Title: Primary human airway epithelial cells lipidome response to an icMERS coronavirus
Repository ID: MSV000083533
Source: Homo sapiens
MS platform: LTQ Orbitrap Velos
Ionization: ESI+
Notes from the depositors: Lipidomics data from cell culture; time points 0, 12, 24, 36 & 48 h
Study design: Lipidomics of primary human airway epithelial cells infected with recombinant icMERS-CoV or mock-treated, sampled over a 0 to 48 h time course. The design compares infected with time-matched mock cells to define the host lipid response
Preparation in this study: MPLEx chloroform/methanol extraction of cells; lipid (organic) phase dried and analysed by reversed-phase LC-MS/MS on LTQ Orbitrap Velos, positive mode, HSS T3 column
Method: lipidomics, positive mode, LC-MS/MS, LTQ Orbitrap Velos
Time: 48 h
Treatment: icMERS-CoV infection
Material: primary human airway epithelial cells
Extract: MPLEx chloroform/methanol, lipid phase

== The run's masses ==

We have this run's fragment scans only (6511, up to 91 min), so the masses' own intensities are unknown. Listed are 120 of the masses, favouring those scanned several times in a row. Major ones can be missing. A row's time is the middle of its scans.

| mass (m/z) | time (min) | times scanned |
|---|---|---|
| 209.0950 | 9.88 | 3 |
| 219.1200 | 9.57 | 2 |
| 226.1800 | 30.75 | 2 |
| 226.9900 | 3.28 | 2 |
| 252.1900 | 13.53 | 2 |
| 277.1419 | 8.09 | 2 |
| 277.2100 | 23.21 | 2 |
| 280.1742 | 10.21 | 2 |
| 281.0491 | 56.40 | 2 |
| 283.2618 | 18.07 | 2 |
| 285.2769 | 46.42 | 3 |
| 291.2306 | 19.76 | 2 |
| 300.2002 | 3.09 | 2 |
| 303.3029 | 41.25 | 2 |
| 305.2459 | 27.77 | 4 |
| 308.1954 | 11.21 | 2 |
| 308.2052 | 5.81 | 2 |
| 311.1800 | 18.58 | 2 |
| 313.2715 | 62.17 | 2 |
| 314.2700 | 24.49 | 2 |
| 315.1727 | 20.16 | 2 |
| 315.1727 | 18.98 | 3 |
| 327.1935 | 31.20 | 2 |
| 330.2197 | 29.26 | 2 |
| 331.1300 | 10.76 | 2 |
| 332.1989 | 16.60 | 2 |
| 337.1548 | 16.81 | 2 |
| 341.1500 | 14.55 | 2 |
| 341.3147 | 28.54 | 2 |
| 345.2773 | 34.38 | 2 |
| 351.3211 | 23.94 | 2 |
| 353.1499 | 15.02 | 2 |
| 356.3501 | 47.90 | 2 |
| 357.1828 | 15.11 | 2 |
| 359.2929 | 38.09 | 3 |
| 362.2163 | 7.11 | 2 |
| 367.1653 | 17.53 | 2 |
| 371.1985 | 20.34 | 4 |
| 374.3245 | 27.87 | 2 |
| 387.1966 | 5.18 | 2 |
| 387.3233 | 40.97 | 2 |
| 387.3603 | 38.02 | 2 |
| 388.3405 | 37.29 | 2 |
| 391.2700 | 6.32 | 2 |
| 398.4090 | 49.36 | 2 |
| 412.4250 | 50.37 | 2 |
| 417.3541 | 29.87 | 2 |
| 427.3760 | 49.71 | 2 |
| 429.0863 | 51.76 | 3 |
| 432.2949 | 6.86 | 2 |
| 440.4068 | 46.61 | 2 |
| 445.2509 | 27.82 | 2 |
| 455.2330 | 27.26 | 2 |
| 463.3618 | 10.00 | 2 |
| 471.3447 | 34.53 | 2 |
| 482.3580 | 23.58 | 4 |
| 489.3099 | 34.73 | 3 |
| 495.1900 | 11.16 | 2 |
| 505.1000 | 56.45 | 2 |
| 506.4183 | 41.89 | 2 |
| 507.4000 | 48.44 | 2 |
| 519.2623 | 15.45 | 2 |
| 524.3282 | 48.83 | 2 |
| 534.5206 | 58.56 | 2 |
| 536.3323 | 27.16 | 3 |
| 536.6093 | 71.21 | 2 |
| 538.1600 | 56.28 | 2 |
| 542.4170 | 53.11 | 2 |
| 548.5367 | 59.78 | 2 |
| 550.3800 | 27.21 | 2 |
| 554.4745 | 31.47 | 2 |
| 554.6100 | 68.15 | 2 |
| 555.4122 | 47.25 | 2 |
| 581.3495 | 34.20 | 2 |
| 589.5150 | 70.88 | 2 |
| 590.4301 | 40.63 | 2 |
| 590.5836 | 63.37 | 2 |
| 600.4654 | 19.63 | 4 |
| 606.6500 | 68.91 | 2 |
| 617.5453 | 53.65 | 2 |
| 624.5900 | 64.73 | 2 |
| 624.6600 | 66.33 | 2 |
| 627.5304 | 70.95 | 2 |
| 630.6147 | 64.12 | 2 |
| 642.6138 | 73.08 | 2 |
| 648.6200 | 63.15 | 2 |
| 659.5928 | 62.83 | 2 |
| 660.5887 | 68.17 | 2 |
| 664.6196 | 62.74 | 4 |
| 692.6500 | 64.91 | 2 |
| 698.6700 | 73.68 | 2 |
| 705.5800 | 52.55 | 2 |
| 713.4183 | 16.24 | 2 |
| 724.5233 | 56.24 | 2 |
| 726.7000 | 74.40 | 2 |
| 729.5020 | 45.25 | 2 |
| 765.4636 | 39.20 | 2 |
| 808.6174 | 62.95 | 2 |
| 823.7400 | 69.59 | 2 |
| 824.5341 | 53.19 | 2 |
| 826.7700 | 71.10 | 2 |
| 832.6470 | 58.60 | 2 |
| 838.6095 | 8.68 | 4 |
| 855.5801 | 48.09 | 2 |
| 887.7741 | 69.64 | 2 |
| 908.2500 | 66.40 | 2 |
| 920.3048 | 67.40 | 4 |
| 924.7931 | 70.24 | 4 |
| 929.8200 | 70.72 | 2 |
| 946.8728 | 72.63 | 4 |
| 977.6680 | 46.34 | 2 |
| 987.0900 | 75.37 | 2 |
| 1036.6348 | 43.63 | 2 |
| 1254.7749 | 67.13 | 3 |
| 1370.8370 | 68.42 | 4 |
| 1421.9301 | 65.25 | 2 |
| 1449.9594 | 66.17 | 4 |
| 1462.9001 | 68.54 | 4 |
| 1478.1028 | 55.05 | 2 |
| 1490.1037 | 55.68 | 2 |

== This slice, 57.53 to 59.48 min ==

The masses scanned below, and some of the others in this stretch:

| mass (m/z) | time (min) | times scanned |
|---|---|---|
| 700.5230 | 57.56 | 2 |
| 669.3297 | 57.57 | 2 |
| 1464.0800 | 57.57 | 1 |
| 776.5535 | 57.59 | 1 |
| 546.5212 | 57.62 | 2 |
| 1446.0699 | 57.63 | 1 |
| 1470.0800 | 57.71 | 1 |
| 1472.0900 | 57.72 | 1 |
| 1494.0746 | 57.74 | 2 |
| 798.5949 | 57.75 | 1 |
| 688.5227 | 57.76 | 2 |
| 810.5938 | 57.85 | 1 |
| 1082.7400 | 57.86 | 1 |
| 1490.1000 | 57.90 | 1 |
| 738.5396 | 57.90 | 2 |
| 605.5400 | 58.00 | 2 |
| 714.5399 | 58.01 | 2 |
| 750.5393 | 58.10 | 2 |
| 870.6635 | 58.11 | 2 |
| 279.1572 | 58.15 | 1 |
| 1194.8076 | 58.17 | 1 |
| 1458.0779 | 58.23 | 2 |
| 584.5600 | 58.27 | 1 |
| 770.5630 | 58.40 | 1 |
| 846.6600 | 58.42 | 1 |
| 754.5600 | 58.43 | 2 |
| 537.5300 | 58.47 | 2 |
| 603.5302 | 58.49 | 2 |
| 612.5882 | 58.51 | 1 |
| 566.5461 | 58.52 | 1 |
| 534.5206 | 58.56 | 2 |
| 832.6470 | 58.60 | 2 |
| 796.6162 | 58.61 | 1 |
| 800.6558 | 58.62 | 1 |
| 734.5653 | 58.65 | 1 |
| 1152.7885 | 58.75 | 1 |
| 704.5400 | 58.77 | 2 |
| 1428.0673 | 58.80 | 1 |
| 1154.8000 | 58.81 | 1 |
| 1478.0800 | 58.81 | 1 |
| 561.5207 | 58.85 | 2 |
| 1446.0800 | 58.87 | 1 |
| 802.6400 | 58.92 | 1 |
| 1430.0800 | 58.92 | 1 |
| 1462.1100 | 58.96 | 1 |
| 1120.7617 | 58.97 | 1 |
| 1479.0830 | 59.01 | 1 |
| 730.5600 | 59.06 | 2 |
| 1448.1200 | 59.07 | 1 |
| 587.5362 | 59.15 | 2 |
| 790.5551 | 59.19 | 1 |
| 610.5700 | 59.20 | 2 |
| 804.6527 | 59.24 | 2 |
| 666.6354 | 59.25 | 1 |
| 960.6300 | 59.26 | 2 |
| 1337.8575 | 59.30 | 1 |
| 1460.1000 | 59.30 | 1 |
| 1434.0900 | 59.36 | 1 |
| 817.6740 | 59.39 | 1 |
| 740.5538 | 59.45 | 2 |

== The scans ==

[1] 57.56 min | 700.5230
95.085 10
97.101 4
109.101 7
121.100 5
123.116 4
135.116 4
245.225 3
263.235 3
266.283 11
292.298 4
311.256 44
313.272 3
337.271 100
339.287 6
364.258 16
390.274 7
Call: C39H74NO7P, seen as [M+H]+: PE O-34:3. Class: ether phosphatidylethanolamine.
Peaks: m/z 95.085 C7H11+; m/z 97.101 C7H13+; m/z 109.101 C8H13+; m/z 121.100 C9H13+; m/z 123.116 C9H15+; m/z 135.116 C10H15+; m/z 245.225 C18H29+; m/z 263.235 C18H31O+; m/z 266.283 C18H36N+; m/z 311.256 C19H35O3+; m/z 313.272 C19H37O3+; m/z 337.271 C21H37O3+; m/z 339.287 C21H39O3+; m/z 364.258 C18H39NO4P+

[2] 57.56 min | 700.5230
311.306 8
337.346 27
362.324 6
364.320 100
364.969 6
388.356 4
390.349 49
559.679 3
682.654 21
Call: Tentatively the lipid PE 34:1 (C39H76NO8P, [M+H-H2O]+). Confidence 0.63.
Peaks: m/z 337.346 C23H45O+; m/z 362.324 C20H44NO4+; m/z 364.320 C23H42NO2+

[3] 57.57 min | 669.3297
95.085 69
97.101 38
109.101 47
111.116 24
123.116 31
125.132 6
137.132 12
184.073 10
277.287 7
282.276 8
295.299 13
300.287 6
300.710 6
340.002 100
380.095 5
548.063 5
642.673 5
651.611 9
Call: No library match. Formula: undetermined. Fragments with one fitting formula: 137.132 C10H17+, 125.132 C9H17+, 123.116 C9H15+, 111.116 C8H15+, 109.101 C8H13+, 97.101 C7H13+, 95.085 C7H11+.

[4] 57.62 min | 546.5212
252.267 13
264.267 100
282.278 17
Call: Lipid: Cer 18:1;O2/18:1 (C36H69NO3, [M+H-H2O]+).
Peaks: m/z 252.267 C17H34N+; m/z 264.267 C18H34N+; m/z 282.278 C18H36NO+

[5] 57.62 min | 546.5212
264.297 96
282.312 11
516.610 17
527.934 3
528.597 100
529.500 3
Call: The ion is C36H68NO2+. This scan alone may not settle the call. Much of the strong signal is not assigned to this ion.

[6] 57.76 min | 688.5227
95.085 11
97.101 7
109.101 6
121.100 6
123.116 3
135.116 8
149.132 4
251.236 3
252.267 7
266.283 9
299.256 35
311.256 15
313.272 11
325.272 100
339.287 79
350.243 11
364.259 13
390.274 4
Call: Ion C38H75NO7P+, likely [M+H]+ of C38H74NO7P; structure open. Confidence 0.98. Likely class: Glycerophospholipids.
Peaks: m/z 95.085 C7H11+; m/z 97.101 C7H13+; m/z 109.101 C8H13+; m/z 121.100 C9H13+; m/z 135.116 C10H15+; m/z 252.267 C17H34N+; m/z 266.283 C18H36N+; m/z 299.256 C18H35O3+; m/z 311.256 C19H35O3+; m/z 313.272 C19H37O3+; m/z 325.272 C20H37O3+; m/z 339.287 C21H39O3+; m/z 350.243 C17H37NO4P+; m/z 364.259 C18H39NO4P+; m/z 390.274 C20H41NO4P+

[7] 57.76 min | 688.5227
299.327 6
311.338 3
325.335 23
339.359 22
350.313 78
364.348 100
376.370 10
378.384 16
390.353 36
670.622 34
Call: The ion is C38H75NO7P+. This scan alone may not settle the call.

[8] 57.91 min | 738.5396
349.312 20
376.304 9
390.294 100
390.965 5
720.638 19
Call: The ion is C42H77NO7P+. This scan alone may not settle the call.

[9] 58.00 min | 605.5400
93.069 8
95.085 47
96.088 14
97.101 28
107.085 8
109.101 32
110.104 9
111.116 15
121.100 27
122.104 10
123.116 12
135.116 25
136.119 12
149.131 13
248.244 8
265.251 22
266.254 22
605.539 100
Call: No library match. Formula: undetermined. Fragments with one fitting formula: 149.131 C11H17+, 135.116 C10H15+, 123.116 C9H15+, 121.100 C9H13+, 111.116 C8H15+, 109.101 C8H13+, 107.085 C8H11+, 97.101 C7H13+, 95.085 C7H11+, 93.069 C7H9+.

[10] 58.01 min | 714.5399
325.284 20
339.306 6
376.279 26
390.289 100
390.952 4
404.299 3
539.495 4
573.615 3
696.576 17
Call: Ion C40H77NO7P+, likely [M+H]+ of C40H76NO7P; structure open. Confidence 0.93. Likely class: Glycerophospholipids. This scan alone may not settle the call.

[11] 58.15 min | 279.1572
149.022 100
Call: [M+H]+ of C16H22O4; a weak lead is Dibutyl phthalate, CCCCOC(=O)c1ccccc1C(=O)OCCCC or something close to it. Confidence 0.52. Likely class: Benzene and substituted derivatives.
Peaks: m/z 149.022 C8H5O3+

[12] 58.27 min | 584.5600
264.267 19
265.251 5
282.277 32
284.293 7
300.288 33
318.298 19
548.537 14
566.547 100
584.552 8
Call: Ion C36H74NO4+, likely [M+H]+ of C36H73NO4; structure open. Confidence 1.00. Likely class: Sphingolipids.
Peaks: m/z 264.267 C18H34N+; m/z 265.251 C18H33O+; m/z 282.277 C18H36NO+; m/z 284.293 C18H38NO+; m/z 300.288 C18H38NO2+; m/z 318.298 C18H40NO3+; m/z 548.537 C36H70NO2+ loss of 2 H2O; m/z 566.547 C36H72NO3+ loss of H2O; m/z 584.552 C36H74NO4+ (precursor)

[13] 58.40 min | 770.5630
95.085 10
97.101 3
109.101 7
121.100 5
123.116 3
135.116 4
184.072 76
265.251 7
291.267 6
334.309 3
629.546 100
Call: The ion is C43H81NO8P+. Confidence 1.00. Likely class: Glycerophospholipids.
Peaks: m/z 95.085 C7H11+; m/z 109.101 C8H13+; m/z 121.100 C9H13+; m/z 184.072 C5H15NO4P+; m/z 265.251 C18H33O+; m/z 291.267 C20H35O+; m/z 629.546 C41H73O4+

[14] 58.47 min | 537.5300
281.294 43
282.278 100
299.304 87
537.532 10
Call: [M+H]+ of C34H68N2O2; probably N-[2-(hexadecanoylamino)ethyl]hexadecanamide, CCCCCCCCCCCCCCCC(=O)NCCNC(=O)CCCCCCCCCCCCCCC or a near isomer. Confidence 0.72. Likely class: Fatty Acyls.
Peaks: m/z 281.294 C18H37N2+; m/z 282.278 C18H36NO+; m/z 299.304 C18H39N2O+; m/z 537.532 C34H69N2O2+ (precursor)

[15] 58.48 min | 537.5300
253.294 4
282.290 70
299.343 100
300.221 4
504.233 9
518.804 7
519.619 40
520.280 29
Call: The ion is C34H69N2O2+. This scan alone may not settle the call.

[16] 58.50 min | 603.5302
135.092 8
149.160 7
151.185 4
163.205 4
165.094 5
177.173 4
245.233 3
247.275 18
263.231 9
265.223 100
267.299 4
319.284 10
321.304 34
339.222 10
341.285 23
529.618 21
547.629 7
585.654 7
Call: Tentative composition C39H71O4+.

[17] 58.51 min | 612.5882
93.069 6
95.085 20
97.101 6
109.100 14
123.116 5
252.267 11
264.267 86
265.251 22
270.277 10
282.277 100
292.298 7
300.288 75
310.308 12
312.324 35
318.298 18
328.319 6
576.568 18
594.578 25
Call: Ion C38H78NO4+, likely [M+H]+ of C38H77NO4; structure open. Confidence 0.96. Likely class: Sphingolipids.
Peaks: m/z 93.069 C7H9+; m/z 95.085 C7H11+; m/z 97.101 C7H13+; m/z 109.100 C8H13+; m/z 123.116 C9H15+; m/z 252.267 C17H34N+; m/z 264.267 C18H34N+; m/z 265.251 C18H33O+; m/z 270.277 C17H36NO+; m/z 282.277 C18H36NO+; m/z 292.298 C20H38N+; m/z 300.288 C18H38NO2+; m/z 310.308 C20H40NO+; m/z 312.324 C20H42NO+; m/z 318.298 C18H40NO3+; m/z 328.319 C20H42NO2+; m/z 576.568 C38H74NO2+ loss of 2 H2O; m/z 594.578 C38H76NO3+ loss of H2O

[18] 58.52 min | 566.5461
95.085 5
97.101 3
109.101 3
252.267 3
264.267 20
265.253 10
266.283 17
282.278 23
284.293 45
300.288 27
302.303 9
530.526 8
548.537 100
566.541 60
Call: C36H71NO3, [M+H]+: Cer 18:1;O2/18:0 or an isomer (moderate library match).
Peaks: m/z 252.267 C17H34N+; m/z 264.267 C18H34N+; m/z 282.278 C18H36NO+; m/z 284.293 C18H38NO+; m/z 530.526 C36H68NO+ loss of 2 H2O; m/z 548.537 C36H70NO2+ loss of H2O; m/z 566.541 C36H72NO3+ (precursor)

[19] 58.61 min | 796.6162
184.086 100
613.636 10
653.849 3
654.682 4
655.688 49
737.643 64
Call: Tentatively the lipid PC 38:2 (C46H88NO8P, [M+H-H2O]+).

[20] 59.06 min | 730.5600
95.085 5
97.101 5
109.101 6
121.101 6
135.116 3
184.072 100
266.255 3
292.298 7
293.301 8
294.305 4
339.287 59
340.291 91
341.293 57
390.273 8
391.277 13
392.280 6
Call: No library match. Formula: undetermined. Fragments with one fitting formula: 121.101 C9H13+, 109.101 C8H13+, 97.101 C7H13+, 95.085 C7H11+.

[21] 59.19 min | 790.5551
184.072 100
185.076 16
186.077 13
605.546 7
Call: Ion C42H81NO10P+, likely [M+H]+ of C42H80NO10P; structure open. Confidence 0.93. Likely class: Glycerophospholipids.
Peaks: m/z 184.072 C5H15NO4P+; m/z 605.546 C39H73O4+

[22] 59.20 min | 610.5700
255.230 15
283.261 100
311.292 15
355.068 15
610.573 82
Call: Tentative composition C38H76NO4+. Confidence 0.82.
Candidates for C38H76NO4 [M]+, with the chance of each: bis(2-hexadecanoyloxyethyl)-dimethylazanium, CCCCCCCCCCCCCCCC(=O)OCC[N+](C)(C)CCOC(=O)CCCCCCCCCCCCCCC, p=0.36; other, p=0.64
Peaks: m/z 255.230 C16H31O2+; m/z 283.261 C18H35O2+; m/z 311.292 C20H39O2+; m/z 610.573 C38H76NO4+ (precursor)

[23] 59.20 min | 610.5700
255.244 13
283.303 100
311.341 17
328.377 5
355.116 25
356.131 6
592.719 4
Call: Tentative composition C38H76NO4+. This scan alone may not settle the call. Much of the strong signal is not assigned to this ion.

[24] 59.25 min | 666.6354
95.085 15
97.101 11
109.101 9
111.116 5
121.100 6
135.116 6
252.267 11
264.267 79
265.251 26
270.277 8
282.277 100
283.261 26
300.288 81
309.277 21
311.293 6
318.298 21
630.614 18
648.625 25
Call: C42H83NO4, seen as [M+H]+: Cer 42:1;O3.
Peaks: m/z 95.085 C7H11+; m/z 97.101 C7H13+; m/z 109.101 C8H13+; m/z 111.116 C8H15+; m/z 121.100 C9H13+; m/z 135.116 C10H15+; m/z 252.267 C17H34N+; m/z 264.267 C18H34N+; m/z 265.251 C18H33O+; m/z 270.277 C17H36NO+; m/z 282.277 C18H36NO+; m/z 300.288 C18H38NO2+; m/z 318.298 C18H40NO3+; m/z 630.614 C42H80NO2+ loss of 2 H2O; m/z 648.625 C42H82NO3+ loss of H2O

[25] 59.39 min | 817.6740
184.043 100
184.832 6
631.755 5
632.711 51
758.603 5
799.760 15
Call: Tentative composition C46H94N2O7P+. This scan alone may not settle the call. Confidence 0.71.
Peaks: m/z 758.603 C43H85NO7P+ loss of C3H9N

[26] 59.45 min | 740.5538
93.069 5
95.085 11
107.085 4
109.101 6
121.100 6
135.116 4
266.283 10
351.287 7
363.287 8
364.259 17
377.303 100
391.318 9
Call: The ion is C42H79NO7P+. Confidence 0.99. Likely class: Glycerophospholipids.
Peaks: m/z 93.069 C7H9+; m/z 95.085 C7H11+; m/z 107.085 C8H11+; m/z 109.101 C8H13+; m/z 121.100 C9H13+; m/z 135.116 C10H15+; m/z 266.283 C18H36N+; m/z 351.287 C22H39O3+; m/z 363.287 C23H39O3+; m/z 364.259 C18H39NO4P+; m/z 377.303 C24H41O3+; m/z 391.318 C25H43O3+

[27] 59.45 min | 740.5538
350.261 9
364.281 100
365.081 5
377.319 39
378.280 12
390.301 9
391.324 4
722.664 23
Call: The ion is C42H79NO7P+. Confidence 0.97. Likely class: Glycerophospholipids. This scan alone may not settle the call.
Peaks: m/z 364.281 C22H38NO3+; m/z 377.319 C28H41+

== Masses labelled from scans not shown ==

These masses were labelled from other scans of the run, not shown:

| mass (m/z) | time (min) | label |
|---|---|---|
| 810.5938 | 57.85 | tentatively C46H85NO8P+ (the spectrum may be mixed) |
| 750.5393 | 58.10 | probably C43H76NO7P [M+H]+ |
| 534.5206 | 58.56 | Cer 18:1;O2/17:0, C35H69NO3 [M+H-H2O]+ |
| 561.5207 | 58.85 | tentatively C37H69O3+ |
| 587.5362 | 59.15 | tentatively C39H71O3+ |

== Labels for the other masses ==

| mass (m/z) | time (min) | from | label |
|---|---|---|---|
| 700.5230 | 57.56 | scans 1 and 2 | putatively PE O-34:3, C39H74NO7P [M+H]+ |
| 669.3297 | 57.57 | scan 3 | no label |
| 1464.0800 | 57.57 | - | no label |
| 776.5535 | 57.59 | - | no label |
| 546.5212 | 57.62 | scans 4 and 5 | Cer 18:1;O2/18:1, C36H69NO3 [M+H-H2O]+ |
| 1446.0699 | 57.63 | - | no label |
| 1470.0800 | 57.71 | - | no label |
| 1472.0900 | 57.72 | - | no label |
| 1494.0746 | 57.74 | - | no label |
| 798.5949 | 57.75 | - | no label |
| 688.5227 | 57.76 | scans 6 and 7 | probably C38H74NO7P [M+H]+ |
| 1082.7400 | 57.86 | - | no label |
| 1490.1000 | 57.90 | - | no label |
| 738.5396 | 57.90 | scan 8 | probably C42H77NO7P+ |
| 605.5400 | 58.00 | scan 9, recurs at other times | no label (perhaps background, or a peak's tail) |
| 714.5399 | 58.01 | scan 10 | probably C40H76NO7P [M+H]+ |
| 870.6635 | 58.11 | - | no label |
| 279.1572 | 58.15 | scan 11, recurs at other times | tentatively Dibutyl phthalate or an isomer, C16H22O4 [M+H]+, usually a lab contaminant (perhaps background, or a peak's tail) |
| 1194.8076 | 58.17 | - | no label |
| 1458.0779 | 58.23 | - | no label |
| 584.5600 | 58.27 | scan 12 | probably C36H73NO4 [M+H]+ |
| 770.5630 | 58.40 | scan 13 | C43H81NO8P+ |
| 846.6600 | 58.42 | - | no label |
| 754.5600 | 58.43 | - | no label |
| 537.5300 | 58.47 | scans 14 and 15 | likely N-[2-(hexadecanoylamino)ethyl]hexadecanamide or an isomer, C34H68N2O2 [M+H]+, usually a lab contaminant |
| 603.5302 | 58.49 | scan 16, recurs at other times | tentatively C39H71O4+ (perhaps background, or a peak's tail) |
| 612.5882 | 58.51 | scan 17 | probably C38H77NO4 [M+H]+ |
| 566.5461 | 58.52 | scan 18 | tentatively Cer 18:1;O2/18:0 or an isomer, C36H71NO3 [M+H]+ |
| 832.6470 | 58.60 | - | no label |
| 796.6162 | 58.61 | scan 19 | tentatively PC 38:2, C46H88NO8P [M+H-H2O]+ |
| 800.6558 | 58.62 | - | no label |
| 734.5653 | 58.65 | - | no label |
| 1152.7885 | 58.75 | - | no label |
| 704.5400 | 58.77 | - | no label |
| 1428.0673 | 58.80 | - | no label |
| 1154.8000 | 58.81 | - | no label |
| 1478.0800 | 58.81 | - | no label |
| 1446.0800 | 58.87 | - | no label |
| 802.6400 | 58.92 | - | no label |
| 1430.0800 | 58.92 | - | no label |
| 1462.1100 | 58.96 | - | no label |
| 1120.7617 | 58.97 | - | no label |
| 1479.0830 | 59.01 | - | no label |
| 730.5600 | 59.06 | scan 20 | no label |
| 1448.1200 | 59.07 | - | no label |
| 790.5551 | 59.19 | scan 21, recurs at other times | probably C42H80NO10P [M+H]+ (perhaps background, or a peak's tail) |
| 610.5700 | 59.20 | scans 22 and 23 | tentatively C38H76NO4+ |
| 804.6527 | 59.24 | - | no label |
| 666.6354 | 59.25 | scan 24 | putatively Cer 42:1;O3, C42H83NO4 [M+H]+ |
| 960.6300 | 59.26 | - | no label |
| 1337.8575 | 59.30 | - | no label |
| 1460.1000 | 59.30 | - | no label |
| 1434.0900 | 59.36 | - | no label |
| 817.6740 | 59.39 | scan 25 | tentatively C46H94N2O7P+ |
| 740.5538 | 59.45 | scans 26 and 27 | C42H79NO7P+ |